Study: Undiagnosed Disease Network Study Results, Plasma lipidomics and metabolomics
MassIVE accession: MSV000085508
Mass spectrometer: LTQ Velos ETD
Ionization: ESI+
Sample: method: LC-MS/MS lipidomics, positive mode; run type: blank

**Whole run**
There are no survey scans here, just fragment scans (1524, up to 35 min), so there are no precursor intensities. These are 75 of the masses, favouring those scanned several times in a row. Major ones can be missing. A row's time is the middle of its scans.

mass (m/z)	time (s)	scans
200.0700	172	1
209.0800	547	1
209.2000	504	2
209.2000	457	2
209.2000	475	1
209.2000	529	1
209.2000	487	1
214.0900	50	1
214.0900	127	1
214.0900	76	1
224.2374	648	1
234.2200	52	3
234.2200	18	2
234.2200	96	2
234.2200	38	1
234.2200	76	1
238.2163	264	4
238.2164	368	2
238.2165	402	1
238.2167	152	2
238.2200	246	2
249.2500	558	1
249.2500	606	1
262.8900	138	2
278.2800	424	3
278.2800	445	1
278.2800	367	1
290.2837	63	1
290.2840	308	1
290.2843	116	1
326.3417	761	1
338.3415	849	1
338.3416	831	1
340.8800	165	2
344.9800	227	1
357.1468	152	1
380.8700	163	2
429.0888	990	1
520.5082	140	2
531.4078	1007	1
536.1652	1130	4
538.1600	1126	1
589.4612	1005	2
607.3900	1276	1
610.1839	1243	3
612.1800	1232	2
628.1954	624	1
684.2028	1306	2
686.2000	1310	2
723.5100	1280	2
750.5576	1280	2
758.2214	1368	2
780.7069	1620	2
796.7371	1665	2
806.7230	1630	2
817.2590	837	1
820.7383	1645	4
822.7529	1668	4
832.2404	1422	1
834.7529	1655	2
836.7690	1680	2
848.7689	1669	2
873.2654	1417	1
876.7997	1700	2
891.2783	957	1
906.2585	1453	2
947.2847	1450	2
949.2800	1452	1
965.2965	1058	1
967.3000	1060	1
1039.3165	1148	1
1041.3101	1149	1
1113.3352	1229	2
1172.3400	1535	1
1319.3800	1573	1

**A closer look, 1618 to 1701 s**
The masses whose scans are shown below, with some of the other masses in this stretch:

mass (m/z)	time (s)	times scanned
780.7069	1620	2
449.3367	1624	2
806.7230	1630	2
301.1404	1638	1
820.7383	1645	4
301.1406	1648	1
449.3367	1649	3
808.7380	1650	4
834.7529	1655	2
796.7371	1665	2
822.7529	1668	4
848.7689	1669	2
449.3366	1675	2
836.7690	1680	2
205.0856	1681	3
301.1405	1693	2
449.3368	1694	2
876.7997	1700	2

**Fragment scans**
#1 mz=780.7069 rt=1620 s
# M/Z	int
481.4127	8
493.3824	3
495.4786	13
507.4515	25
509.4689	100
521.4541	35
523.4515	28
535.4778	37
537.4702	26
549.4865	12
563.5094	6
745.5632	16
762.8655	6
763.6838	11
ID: The ion is C48H94NO6+.

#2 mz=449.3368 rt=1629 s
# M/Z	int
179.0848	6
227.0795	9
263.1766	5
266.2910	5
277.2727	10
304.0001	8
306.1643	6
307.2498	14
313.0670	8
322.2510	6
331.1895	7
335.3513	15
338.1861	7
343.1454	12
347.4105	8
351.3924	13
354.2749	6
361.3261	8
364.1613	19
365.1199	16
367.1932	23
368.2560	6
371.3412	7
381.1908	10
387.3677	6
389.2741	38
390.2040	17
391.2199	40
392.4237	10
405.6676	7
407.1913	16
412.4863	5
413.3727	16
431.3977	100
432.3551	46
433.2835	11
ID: Ion formula probably C26H45N2O4+. A better scan would help confirm this. Much of the strong signal is not assigned to this ion.

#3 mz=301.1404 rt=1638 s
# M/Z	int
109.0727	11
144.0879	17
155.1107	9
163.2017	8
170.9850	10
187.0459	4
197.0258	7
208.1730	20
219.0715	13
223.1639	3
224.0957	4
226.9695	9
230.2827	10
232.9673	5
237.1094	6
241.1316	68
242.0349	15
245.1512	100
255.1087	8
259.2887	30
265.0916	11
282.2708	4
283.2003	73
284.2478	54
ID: The ion is C16H22NaO4+. Another ion of the same compound would help confirm this.

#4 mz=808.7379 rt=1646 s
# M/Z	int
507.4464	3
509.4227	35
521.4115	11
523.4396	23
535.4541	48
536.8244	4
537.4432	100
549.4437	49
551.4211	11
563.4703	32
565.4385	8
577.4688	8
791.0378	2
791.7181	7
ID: Ion formula probably C50H98NO6+.

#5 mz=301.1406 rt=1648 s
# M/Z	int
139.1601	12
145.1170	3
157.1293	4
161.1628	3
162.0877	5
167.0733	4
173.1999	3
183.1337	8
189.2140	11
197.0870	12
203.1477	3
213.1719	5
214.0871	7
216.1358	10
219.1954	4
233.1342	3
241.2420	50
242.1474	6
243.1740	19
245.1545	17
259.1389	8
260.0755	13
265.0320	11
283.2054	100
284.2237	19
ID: The ion is C16H22NaO4+. Another ion of the same compound would help confirm this.

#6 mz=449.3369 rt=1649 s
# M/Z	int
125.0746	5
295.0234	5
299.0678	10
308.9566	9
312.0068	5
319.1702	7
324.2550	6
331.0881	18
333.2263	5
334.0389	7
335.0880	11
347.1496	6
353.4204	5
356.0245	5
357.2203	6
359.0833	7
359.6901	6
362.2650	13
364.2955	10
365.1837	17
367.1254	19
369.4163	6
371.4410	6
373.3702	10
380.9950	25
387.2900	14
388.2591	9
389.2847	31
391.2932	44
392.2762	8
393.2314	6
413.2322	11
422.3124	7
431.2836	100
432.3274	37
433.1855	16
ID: Ion formula probably C26H45N2O4+. Much of the strong signal is not assigned to this ion.

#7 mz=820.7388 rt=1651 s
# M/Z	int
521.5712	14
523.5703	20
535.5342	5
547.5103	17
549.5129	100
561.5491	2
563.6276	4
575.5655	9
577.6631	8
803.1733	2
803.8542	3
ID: The ion is C51H98NO6+. Likely class: Glycerolipids. A better scan would help confirm this.
Peaks:
- m/z 577.6631 C41H85+

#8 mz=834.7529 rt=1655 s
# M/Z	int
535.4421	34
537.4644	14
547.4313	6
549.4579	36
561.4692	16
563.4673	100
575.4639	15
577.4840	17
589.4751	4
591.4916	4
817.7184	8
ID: Ion formula probably C52H100NO6+.
Peaks:
- m/z 577.4840 C36H65O5+
- m/z 563.4673 C35H63O5+

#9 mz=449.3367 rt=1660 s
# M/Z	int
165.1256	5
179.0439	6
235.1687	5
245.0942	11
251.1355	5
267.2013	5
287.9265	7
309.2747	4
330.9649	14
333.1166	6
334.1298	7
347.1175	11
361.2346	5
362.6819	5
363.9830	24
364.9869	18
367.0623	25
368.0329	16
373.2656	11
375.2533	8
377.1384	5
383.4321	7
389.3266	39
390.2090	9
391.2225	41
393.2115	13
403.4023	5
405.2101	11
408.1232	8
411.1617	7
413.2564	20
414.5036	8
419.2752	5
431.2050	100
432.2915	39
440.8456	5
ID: Ion formula probably C26H45N2O4+. A better scan would help confirm this. Much of the strong signal is not assigned to this ion.

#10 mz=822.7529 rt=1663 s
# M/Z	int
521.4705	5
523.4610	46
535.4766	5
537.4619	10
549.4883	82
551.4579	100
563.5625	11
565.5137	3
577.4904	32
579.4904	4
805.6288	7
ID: The ion is C51H100NO6+. Likely class: Glycerolipids.
Peaks:
- m/z 549.4883 C35H65O4+

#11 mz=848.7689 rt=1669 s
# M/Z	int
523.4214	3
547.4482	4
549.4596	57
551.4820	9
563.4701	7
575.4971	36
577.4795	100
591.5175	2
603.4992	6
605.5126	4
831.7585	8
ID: Ion formula probably C53H102NO6+. A better scan would help confirm this.

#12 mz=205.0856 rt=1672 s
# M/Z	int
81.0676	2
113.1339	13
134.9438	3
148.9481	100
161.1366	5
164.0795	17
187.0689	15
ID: The ion is C12H13O3+. A better scan would help confirm this. Much of the strong signal is not assigned to this ion.

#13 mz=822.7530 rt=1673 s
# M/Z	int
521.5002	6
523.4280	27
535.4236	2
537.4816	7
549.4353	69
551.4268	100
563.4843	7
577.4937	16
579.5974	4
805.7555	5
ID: Ion formula probably C51H100NO6+. Much of the strong signal is not assigned to this ion.

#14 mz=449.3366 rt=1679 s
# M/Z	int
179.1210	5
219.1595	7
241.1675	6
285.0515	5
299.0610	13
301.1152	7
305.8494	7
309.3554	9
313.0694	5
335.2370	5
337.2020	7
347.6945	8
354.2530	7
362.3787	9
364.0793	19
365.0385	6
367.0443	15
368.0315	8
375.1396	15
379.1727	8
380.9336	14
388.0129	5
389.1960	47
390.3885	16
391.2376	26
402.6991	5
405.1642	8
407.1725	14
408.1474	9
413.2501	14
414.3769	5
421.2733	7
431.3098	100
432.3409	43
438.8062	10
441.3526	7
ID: Ion formula probably C26H45N2O4+. A better scan would help confirm this. Much of the strong signal is not assigned to this ion.

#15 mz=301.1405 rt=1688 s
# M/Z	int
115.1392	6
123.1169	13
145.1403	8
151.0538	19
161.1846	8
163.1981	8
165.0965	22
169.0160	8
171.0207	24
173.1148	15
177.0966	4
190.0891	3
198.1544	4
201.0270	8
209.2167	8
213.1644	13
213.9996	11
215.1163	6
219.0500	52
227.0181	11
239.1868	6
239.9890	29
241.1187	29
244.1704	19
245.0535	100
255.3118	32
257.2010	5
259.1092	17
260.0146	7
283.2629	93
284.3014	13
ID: Ion formula probably C16H22NaO4+. A better scan would help confirm this.

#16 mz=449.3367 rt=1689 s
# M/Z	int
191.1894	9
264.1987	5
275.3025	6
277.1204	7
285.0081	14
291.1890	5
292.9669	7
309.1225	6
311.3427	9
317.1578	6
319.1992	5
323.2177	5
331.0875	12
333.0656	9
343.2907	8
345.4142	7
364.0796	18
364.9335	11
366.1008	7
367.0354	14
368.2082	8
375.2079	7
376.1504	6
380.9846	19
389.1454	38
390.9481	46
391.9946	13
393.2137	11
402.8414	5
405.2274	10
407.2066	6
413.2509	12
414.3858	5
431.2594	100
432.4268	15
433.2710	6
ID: Ion formula probably C26H45N2O4+. A better scan would help confirm this. Much of the strong signal is not assigned to this ion.

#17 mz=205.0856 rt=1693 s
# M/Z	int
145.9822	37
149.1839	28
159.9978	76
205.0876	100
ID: Ion formula probably C12H13O3+.

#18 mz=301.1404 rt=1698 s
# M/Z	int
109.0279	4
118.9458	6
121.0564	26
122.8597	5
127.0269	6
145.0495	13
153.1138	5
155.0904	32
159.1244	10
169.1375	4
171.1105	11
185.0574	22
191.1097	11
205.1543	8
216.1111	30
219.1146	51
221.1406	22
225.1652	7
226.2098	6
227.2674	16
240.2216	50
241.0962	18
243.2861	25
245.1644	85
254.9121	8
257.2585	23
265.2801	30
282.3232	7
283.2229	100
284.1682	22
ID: Ion formula probably C16H22NaO4+. A better scan would help confirm this.

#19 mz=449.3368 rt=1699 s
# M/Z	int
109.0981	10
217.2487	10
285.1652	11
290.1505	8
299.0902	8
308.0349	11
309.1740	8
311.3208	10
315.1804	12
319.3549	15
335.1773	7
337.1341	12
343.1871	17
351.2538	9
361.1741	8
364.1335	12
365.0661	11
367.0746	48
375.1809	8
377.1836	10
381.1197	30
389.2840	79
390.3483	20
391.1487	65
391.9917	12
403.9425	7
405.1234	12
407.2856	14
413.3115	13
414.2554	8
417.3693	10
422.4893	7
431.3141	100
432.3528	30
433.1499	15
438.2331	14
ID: Ion formula probably C26H45N2O4+. A better scan would help confirm this. Much of the strong signal is not assigned to this ion.

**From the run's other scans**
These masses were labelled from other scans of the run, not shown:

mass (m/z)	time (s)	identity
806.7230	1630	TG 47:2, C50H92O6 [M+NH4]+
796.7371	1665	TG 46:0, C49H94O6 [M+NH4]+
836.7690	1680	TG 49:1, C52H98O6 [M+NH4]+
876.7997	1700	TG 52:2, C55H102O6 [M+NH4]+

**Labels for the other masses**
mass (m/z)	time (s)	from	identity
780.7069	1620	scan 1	probably C48H94NO6+
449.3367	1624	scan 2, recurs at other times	tentatively C26H45N2O4+ (the spectrum may be mixed) (perhaps background, or a peak's tail)
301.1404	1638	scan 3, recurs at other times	probably C16H22NaO4+ (perhaps background, or a peak's tail)
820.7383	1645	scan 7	probably C51H98NO6+
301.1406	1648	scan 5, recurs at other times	probably C16H22NaO4+ (perhaps background, or a peak's tail)
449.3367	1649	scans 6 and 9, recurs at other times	tentatively C26H45N2O4+ (the spectrum may be mixed) (perhaps background, or a peak's tail)
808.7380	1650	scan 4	tentatively C50H98NO6+
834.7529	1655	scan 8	tentatively C52H100NO6+
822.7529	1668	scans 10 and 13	C51H100NO6+
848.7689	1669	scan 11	tentatively C53H102NO6+
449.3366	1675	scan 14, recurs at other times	tentatively C26H45N2O4+ (the spectrum may be mixed) (perhaps background, or a peak's tail)
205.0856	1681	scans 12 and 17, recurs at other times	probably C12H13O3+ (the spectrum may be mixed) (perhaps background, or a peak's tail)
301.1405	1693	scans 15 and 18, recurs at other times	tentatively C16H22NaO4+ (perhaps background, or a peak's tail)
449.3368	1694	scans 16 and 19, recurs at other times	tentatively C26H45N2O4+ (the spectrum may be mixed) (perhaps background, or a peak's tail)